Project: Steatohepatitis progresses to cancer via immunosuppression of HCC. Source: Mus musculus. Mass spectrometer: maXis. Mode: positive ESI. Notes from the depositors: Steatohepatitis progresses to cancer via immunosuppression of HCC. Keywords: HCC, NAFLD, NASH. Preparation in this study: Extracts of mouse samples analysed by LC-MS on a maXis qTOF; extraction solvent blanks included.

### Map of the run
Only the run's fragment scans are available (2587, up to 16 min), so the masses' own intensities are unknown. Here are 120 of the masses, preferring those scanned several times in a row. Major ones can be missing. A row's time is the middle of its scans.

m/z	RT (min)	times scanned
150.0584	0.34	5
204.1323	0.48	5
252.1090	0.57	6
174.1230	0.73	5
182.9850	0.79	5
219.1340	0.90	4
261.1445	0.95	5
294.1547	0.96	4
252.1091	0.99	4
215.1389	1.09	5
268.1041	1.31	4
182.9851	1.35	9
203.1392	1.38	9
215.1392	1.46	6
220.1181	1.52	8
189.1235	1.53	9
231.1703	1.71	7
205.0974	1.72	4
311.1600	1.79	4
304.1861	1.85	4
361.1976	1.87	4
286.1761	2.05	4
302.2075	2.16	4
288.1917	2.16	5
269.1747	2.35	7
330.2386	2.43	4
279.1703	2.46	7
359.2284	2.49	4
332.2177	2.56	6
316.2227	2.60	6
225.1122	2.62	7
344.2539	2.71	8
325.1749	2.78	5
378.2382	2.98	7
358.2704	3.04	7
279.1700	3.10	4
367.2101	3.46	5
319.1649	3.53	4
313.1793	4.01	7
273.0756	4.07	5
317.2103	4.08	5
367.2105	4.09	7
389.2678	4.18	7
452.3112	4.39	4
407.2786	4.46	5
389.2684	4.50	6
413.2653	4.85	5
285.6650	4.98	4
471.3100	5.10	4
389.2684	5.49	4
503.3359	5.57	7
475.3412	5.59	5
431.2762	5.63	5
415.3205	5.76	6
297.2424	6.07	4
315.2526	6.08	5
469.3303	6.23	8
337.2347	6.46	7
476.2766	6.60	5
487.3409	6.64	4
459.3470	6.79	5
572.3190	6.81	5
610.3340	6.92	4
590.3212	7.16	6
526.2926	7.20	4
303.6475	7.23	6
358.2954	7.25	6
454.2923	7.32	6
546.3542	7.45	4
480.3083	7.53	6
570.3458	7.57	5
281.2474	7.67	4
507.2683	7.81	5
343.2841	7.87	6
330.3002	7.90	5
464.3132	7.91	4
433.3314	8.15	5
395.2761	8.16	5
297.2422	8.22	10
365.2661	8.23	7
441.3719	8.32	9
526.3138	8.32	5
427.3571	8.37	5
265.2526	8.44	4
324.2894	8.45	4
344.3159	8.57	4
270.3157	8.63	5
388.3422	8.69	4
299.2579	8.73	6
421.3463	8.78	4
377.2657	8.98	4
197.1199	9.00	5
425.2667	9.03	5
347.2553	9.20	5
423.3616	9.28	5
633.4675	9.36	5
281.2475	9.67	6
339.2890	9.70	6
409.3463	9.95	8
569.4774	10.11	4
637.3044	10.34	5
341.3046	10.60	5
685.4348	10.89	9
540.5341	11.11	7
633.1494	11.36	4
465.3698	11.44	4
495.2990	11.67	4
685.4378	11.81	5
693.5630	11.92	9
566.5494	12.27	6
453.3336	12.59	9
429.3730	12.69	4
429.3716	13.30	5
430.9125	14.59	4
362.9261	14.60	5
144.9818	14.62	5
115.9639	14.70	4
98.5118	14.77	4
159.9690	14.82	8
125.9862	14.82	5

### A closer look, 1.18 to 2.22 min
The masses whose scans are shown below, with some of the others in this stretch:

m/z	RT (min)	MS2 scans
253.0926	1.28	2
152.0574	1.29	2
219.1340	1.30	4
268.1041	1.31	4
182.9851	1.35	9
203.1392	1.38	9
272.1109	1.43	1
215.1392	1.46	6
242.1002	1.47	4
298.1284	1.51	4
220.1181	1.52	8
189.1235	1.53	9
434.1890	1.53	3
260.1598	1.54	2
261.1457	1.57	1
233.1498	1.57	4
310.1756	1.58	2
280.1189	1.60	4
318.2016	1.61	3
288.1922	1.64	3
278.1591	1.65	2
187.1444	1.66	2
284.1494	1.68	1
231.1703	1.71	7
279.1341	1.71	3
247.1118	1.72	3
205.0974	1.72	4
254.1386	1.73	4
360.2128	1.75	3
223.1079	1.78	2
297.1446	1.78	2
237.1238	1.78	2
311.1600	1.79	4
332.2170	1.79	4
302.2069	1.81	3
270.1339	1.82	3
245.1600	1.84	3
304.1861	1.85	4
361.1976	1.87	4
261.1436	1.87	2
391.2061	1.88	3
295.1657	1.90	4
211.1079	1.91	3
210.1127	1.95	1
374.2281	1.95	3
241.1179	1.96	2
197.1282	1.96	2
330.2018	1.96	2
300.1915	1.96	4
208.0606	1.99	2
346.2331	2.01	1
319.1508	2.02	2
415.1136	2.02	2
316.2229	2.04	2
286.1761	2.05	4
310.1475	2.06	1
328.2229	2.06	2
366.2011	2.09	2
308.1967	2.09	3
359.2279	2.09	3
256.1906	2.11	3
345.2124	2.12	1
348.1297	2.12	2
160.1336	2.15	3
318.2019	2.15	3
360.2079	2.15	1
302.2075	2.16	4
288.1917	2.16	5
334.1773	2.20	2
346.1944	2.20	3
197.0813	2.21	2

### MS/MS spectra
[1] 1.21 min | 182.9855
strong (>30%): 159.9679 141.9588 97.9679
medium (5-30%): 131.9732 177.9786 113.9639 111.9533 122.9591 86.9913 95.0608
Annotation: Reads as inorganic or metal-containing ion.

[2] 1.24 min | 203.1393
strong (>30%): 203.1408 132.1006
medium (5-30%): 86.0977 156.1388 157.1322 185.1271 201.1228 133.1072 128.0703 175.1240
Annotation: Fragments with one fitting formula: 156.1388 C9H18NO+. No confident formula. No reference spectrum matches.

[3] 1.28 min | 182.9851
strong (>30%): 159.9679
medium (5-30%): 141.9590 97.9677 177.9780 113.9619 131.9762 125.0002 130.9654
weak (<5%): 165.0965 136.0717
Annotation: Reads as inorganic or metal-containing ion.

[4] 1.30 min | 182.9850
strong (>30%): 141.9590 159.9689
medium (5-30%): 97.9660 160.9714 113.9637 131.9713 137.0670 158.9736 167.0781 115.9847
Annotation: Reads as inorganic or metal-containing ion.

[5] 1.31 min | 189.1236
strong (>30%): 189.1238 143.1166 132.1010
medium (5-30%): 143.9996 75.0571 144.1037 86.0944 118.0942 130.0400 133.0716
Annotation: C8H17N2O3+; most likely C8H16N2O3 as [M+H]+. No structure assigned.

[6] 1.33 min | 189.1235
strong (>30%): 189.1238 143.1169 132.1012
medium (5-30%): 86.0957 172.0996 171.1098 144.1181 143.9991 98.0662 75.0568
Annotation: C8H17N2O3+; most likely C8H16N2O3 as [M+H]+. No structure assigned. Class: Carboxylic acids and derivatives. A better scan would help confirm this.
Peak assignments:
- 86.0957 = C5H12N+
- 132.1012 = C6H14NO2+ (C2H3NO lost)
- 143.1169 = C7H15N2O+ (CH2O2 lost)
- 189.1238 = C8H17N2O3+ precursor
Ranked candidates for C8H16N2O3 [M+H]+:
- Gly-Ile, CCC(C)C(NC(=O)CN)C(=O)O 0.15
- other 0.85

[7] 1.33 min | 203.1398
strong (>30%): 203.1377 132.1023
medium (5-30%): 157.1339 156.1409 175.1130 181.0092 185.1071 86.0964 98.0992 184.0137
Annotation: Ion formula C9H19N2O3+; adduct and structure open. A better scan would help confirm this.

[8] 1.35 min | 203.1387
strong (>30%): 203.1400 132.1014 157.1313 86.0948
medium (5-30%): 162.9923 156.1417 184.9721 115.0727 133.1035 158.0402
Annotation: C9H19N2O3+; most likely C9H18N2O3 as [M+H]+. No structure assigned.

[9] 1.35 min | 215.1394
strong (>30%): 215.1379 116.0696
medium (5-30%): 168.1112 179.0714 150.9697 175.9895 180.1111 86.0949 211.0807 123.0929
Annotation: Best ion formula, uncertain: C10H19N2O3+. A better scan would help confirm this.

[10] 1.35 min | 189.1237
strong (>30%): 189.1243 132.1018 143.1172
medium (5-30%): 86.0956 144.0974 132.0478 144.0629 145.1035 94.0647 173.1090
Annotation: C8H17N2O3+; most likely C8H16N2O3 as [M+H]+. No structure assigned. Class: Carboxylic acids and derivatives. A better scan would help confirm this.
Peak assignments:
- 86.0956 = C5H12N+
- 94.0647 = C6H8N+
- 132.1018 = C6H14NO2+ (C2H3NO lost)
- 143.1172 = C7H15N2O+ (CH2O2 lost)
- 189.1243 = C8H17N2O3+ precursor
Ranked candidates for C8H16N2O3 [M+H]+:
- Gly-Leu, CC(C)CC(NC(=O)CN)C(=O)O 0.35
- Gly-Ile, CCC(C)C(NC(=O)CN)C(=O)O 0.13
- other 0.52

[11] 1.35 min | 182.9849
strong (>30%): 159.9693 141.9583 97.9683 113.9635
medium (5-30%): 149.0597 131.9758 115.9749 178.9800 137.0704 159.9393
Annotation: Reads as inorganic or metal-containing ion.

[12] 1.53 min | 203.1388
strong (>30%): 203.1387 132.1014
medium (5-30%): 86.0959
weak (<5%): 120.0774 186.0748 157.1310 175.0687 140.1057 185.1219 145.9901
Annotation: C9H19N2O3+; most likely C9H18N2O3 as [M+H]+. No structure assigned. Class: Carboxylic acids and derivatives.
Peak assignments:
- 86.0959 = C5H12N+
- 132.1014 = C6H14NO2+ (C3H5NO lost)
- 203.1387 = C9H19N2O3+ precursor
Ranked candidates for C9H18N2O3 [M+H]+:
- Ala-Ile, CCC(C)C(NC(=O)C(C)N)C(=O)O 0.21
- Ala-Leu, CC(C)CC(NC(=O)C(C)N)C(=O)O 0.09
- other 0.70

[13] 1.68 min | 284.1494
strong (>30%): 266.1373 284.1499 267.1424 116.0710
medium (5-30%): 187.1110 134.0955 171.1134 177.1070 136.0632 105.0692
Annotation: Best ion formula, uncertain: C14H22NO5+.
Peak assignments:
- 105.0692 = C8H9+
- 116.0710 = C5H10NO2+
- 134.0955 = C9H12N+
- 187.1110 = C13H15O+
- 266.1373 = C14H20NO4+ (H2O lost)
- 284.1499 = C14H22NO5+ precursor

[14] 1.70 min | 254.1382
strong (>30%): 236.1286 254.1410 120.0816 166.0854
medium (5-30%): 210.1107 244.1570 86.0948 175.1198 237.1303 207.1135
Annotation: Losses from the precursor: H2O to 236.1286. Ranked ion formulas (unconfirmed): C13H20NO4+, score 0.90. The first would be C13H19NO4 as [M+H]+. If C13H20NO4+: fragments: 236.1286 C13H18NO3+, 166.0854 C9H12NO2+, 120.0816 C8H10N+. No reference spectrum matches.

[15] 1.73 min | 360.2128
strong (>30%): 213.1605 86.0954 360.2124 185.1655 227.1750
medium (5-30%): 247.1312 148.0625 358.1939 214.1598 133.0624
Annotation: C16H30N3O6+; most likely C16H29N3O6 as [M+H]+. No structure assigned.
Peak assignments:
- 148.0625 = C8H8N2O+•
- 185.1655 = C10H21N2O+
- 213.1605 = C11H21N2O2+
- 214.1598 = C15H20N+
- 227.1750 = C12H23N2O2+
- 247.1312 = C13H17N3O2+•
- 360.2124 = C16H30N3O6+ precursor
Ranked candidates for C16H29N3O6 [M+H]+:
- Leu-Val-Glu, CC(C)CC(N)C(=O)NC(C(=O)NC(CCC(=O)O)C(=O)O)C(C)C 0.18
- Val-Leu-Glu, CC(C)CC(NC(=O)C(N)C(C)C)C(=O)NC(CCC(=O)O)C(=O)O 0.13
- Ile-Val-Glu, CCC(C)C(N)C(=O)NC(C(=O)NC(CCC(=O)O)C(=O)O)C(C)C 0.09
- Val-Ile-Glu, CCC(C)C(NC(=O)C(N)C(C)C)C(=O)NC(CCC(=O)O)C(=O)O 0.04
- other 0.56

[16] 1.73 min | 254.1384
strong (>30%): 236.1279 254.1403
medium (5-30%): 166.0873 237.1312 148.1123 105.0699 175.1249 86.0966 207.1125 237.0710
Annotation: C13H20NO4+; most likely C13H19NO4 as [M+H]+. No structure assigned.
Peak assignments:
- 86.0966 = C5H12N+
- 105.0699 = C8H9+
- 148.1123 = C10H14N+
- 236.1279 = C13H18NO3+ (H2O lost)
- 254.1403 = C13H20NO4+ precursor

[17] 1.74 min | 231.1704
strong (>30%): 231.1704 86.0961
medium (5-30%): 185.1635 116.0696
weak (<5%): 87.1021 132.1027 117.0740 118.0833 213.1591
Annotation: C11H23N2O3+; most likely C11H22N2O3 as [M+H]+. No structure assigned. Class: Carboxylic acids and derivatives. A better scan would help confirm this.
Peak assignments:
- 86.0961 = C5H12N+
- 132.1027 = C6H14NO2+ (C5H9NO lost)
- 231.1704 = C11H23N2O3+ precursor

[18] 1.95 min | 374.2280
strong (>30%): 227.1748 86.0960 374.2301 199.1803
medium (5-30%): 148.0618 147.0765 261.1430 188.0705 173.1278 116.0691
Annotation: C17H32N3O6+; most likely C17H31N3O6 as [M+H]+. No structure assigned.
Peak assignments:
- 86.0960 = C5H12N+
- 147.0765 = C5H11N2O3+
- 173.1278 = C8H17N2O2+
- 188.0705 = C11H10NO2+
- 199.1803 = C11H23N2O+
- 227.1748 = C12H23N2O2+
- 374.2301 = C17H32N3O6+ precursor
Ranked candidates for C17H31N3O6 [M+H]+:
- Leu-Leu-Glu, CC(C)CC(N)C(=O)NC(CC(C)C)C(=O)NC(CCC(=O)O)C(=O)O 0.09
- Ile-Ile-Glu, CCC(C)C(N)C(=O)NC(C(=O)NC(CCC(=O)O)C(=O)O)C(C)CC 0.05
- Leu-Ile-Glu, CCC(C)C(NC(=O)C(N)CC(C)C)C(=O)NC(CCC(=O)O)C(=O)O 0.04
- Ile-Leu-Glu, CCC(C)C(N)C(=O)NC(CC(C)C)C(=O)NC(CCC(=O)O)C(=O)O 0.04
- other 0.78

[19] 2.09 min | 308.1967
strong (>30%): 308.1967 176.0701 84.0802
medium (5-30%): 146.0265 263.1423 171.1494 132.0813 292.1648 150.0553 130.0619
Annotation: Best ion formula, uncertain: C16H26N3O3+.
Peak assignments:
- 84.0802 = C5H10N+
- 130.0619 = C4H8N3O2+
- 132.0813 = C9H10N+
- 150.0553 = C8H8NO2+
- 171.1494 = C9H19N2O+
- 176.0701 = C10H10NO2+
- 292.1648 = C15H22N3O3+ (CH4 lost)
- 308.1967 = C16H26N3O3+ precursor

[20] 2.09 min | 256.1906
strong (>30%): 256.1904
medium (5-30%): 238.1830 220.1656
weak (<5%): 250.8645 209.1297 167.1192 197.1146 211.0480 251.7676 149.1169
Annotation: Best ion formula, uncertain: C14H26NO3+.

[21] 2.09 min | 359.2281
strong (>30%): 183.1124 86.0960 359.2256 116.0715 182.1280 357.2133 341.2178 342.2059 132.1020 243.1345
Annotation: Losses from the precursor: H2O to 341.2178. Fragments with one fitting formula: 132.1020 C6H14NO2+, 86.0960 C5H12N+. Possible markers: 86.0960 (leucine or isoleucine immonium). No confident formula. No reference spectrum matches.

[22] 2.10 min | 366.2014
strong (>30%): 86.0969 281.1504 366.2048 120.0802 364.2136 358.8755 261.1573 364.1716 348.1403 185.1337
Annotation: Fragments with one fitting formula: 120.0802 C8H10N+, 86.0969 C5H12N+. Possible markers: 120.0802 (phenylalanine immonium), 86.0969 (leucine or isoleucine immonium). No confident formula. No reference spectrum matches.

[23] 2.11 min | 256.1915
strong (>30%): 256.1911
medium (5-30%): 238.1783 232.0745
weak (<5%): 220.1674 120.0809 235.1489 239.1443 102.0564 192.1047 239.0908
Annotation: Best ion formula, uncertain: C14H26NO3+. A better scan would help confirm this.

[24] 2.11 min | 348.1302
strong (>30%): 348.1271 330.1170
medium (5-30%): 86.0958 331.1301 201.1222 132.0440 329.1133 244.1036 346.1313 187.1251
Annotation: Fragments with one fitting formula: 86.0958 C5H12N+. No confident formula. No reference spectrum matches.

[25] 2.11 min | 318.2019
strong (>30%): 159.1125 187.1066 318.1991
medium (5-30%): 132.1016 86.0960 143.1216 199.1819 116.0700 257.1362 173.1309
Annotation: C14H28N3O5+; most likely C14H27N3O5 as [M+H]+. No structure assigned. A better scan would help confirm this.
Peak assignments:
- 86.0960 = C5H12N+
- 116.0700 = C5H10NO2+
- 132.1016 = C6H14NO2+
- 159.1125 = C7H15N2O2+
- 257.1362 = C11H19N3O4+•
- 318.1991 = C14H28N3O5+ precursor

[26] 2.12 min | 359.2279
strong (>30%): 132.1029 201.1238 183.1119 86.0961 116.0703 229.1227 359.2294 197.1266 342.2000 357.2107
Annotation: Ion formula C16H31N4O5+; adduct and structure open. A better scan would help confirm this.

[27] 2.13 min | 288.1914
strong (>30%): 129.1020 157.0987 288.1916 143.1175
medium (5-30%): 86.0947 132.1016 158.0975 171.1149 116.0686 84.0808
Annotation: C13H26N3O4+; most likely C13H25N3O4 as [M+H]+. No structure assigned. A better scan would help confirm this.
Peak assignments:
- 84.0808 = C5H10N+
- 129.1020 = C6H13N2O+
- 132.1016 = C6H14NO2+
- 143.1175 = C7H15N2O+
- 288.1916 = C13H26N3O4+ precursor
Ranked candidates for C13H25N3O4 [M+H]+:
- Ile-Gly-Val, CCC(C)C(N)C(=O)NCC(=O)NC(C(=O)O)C(C)C 0.10
- Gly-Ile-Val, CCC(C)C(NC(=O)CN)C(=O)NC(C(=O)O)C(C)C 0.06
- Gly-Leu-Val, CC(C)CC(NC(=O)CN)C(=O)NC(C(=O)O)C(C)C 0.04
- Leu-Gly-Val, CC(C)CC(N)C(=O)NCC(=O)NC(C(=O)O)C(C)C 0.04
- other 0.76

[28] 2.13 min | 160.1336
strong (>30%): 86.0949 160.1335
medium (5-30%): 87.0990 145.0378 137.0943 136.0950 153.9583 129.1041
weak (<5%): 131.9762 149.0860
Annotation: Ion formula C8H18NO2+; adduct and structure open. A better scan would help confirm this.

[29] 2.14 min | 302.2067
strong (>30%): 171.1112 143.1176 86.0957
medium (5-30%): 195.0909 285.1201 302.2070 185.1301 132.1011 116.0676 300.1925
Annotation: Ion formula C14H28N3O4+; adduct and structure open. A better scan would help confirm this.

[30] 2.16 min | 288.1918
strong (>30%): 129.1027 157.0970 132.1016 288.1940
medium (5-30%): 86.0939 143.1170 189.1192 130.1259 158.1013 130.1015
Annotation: C13H26N3O4+; most likely C13H25N3O4 as [M+H]+. No structure assigned. A better scan would help confirm this.
Peak assignments:
- 129.1027 = C6H13N2O+
- 132.1016 = C6H14NO2+
- 143.1170 = C7H15N2O+
- 157.0970 = C7H13N2O2+
- 288.1940 = C13H26N3O4+ precursor
Ranked candidates for C13H25N3O4 [M+H]+:
- Ile-Gly-Val, CCC(C)C(N)C(=O)NCC(=O)NC(C(=O)O)C(C)C 0.10
- Gly-Ile-Val, CCC(C)C(NC(=O)CN)C(=O)NC(C(=O)O)C(C)C 0.06
- Gly-Leu-Val, CC(C)CC(NC(=O)CN)C(=O)NC(C(=O)O)C(C)C 0.04
- Leu-Gly-Val, CC(C)CC(N)C(=O)NCC(=O)NC(C(=O)O)C(C)C 0.04
- other 0.76

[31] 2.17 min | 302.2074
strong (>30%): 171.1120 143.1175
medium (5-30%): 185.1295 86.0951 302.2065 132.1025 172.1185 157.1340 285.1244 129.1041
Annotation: C14H28N3O4+; most likely C14H27N3O4 as [M+H]+. No structure assigned. A better scan would help confirm this.
Peak assignments:
- 132.1025 = C6H14NO2+
- 143.1175 = C7H15N2O+
- 157.1340 = C8H17N2O+
- 171.1120 = C8H15N2O2+
- 302.2065 = C14H28N3O4+ precursor
Ranked candidates for C14H27N3O4 [M+H]+:
- Ala-Leu-Val, CC(C)CC(NC(=O)C(C)N)C(=O)NC(C(=O)O)C(C)C 0.16
- Ala-Ile-Val, CCC(C)C(NC(=O)C(C)N)C(=O)NC(C(=O)O)C(C)C 0.08
- Ala-Val-Leu, CC(C)CC(NC(=O)C(NC(=O)C(C)N)C(C)C)C(=O)O 0.03
- other 0.73

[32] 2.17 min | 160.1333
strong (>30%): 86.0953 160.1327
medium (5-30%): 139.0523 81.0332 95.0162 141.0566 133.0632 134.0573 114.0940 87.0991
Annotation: Best ion formula, uncertain: C8H18NO2+.

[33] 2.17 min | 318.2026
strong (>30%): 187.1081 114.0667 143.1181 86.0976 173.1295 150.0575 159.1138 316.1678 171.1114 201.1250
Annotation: Ion formula C14H28N3O5+; adduct and structure open. A better scan would help confirm this.

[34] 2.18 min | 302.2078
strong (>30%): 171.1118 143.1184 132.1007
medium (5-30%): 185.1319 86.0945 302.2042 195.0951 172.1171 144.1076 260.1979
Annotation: C14H28N3O4+; most likely C14H27N3O4 as [M+H]+. No structure assigned. A better scan would help confirm this.
Peak assignments:
- 143.1184 = C7H15N2O+
- 171.1118 = C8H15N2O2+
- 302.2042 = C14H28N3O4+ precursor
Ranked candidates for C14H27N3O4 [M+H]+:
- Ala-Leu-Val, CC(C)CC(NC(=O)C(C)N)C(=O)NC(C(=O)O)C(C)C 0.16
- Ala-Ile-Val, CCC(C)C(NC(=O)C(C)N)C(=O)NC(C(=O)O)C(C)C 0.08
- Ala-Val-Leu, CC(C)CC(NC(=O)C(NC(=O)C(C)N)C(C)C)C(=O)O 0.03
- other 0.73

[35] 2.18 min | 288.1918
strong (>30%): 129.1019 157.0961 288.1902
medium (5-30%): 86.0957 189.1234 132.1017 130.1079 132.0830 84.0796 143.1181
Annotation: C13H26N3O4+; most likely C13H25N3O4 as [M+H]+. No structure assigned. Class: Carboxylic acids and derivatives.
Peak assignments:
- 86.0957 = C5H12N+
- 129.1019 = C6H13N2O+
- 132.1017 = C6H14NO2+
- 143.1181 = C7H15N2O+
- 189.1234 = C8H17N2O3+ (C5H9NO lost)
- 288.1902 = C13H26N3O4+ precursor
Ranked candidates for C13H25N3O4 [M+H]+:
- Val-Gly-Ile, CCC(C)C(NC(=O)CNC(=O)C(N)C(C)C)C(=O)O 0.10
- Gly-Val-Leu, CC(C)CC(NC(=O)C(NC(=O)CN)C(C)C)C(=O)O 0.08
- Gly-Val-Ile, CCC(C)C(NC(=O)C(NC(=O)CN)C(C)C)C(=O)O 0.07
- other 0.75

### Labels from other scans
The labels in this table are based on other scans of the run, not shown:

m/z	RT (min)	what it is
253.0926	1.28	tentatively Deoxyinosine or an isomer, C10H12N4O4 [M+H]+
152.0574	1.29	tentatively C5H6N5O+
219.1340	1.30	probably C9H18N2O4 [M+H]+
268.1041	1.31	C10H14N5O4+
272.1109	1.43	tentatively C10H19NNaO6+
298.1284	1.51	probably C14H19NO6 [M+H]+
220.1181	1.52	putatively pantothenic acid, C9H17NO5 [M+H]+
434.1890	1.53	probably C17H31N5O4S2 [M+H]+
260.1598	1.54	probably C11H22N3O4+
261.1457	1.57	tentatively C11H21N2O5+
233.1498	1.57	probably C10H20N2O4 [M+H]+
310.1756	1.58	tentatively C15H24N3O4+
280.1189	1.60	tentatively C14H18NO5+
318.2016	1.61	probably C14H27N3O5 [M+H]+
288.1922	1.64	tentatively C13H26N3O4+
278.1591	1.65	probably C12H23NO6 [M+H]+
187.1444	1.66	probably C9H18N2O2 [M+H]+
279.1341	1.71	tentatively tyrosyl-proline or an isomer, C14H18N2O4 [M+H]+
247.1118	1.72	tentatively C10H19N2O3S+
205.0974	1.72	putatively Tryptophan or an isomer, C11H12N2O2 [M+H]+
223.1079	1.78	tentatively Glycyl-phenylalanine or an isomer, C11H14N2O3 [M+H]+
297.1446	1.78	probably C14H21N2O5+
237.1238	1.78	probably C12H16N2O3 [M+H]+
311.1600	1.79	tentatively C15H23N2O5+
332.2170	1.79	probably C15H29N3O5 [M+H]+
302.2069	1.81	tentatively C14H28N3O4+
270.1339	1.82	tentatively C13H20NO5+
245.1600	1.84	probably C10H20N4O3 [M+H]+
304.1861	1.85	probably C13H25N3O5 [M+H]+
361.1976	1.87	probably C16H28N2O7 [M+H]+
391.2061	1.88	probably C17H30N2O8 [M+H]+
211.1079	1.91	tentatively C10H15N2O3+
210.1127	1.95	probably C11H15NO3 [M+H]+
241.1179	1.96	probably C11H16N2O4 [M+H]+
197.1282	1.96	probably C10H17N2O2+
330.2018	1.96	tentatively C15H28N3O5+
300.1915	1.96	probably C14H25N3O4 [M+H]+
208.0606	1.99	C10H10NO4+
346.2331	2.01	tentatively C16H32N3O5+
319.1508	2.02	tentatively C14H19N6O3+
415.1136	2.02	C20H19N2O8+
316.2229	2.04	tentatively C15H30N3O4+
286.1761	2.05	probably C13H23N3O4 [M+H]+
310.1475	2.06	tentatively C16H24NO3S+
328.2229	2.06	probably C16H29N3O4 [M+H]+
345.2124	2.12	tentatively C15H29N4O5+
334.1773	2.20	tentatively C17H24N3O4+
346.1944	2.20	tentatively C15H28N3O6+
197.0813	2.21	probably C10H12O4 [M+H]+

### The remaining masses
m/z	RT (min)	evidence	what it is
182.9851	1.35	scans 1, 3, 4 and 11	probably an inorganic or metal-containing ion
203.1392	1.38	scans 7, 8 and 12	probably C9H18N2O3 [M+H]+
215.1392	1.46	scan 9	tentatively C10H19N2O3+
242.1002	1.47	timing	probably [M+Na]+ of the molecule that gives 220.1181 (putatively pantothenic acid)
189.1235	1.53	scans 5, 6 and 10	probably C8H16N2O3 [M+H]+
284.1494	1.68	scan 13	tentatively C14H22NO5+
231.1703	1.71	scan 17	probably C11H22N2O3 [M+H]+
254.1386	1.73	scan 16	probably C13H19NO4 [M+H]+
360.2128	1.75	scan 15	probably C16H29N3O6 [M+H]+
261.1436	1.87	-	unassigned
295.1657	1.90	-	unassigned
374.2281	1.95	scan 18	probably C17H31N3O6 [M+H]+
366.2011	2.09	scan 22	unassigned
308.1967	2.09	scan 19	tentatively C16H26N3O3+
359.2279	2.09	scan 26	probably C16H31N4O5+
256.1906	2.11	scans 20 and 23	tentatively C14H26NO3+
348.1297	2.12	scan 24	unassigned
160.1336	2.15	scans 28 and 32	probably C8H18NO2+
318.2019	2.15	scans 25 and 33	probably C14H27N3O5 [M+H]+
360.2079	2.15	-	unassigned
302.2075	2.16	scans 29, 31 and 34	probably C14H27N3O4 [M+H]+
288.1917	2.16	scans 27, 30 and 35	probably C13H25N3O4 [M+H]+

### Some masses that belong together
- At 1.52 min, 2 masses probably come from one molecule, putatively pantothenic acid (C9H17NO5): 220.1181 [M+H]+ and 242.1002 [M+Na]+.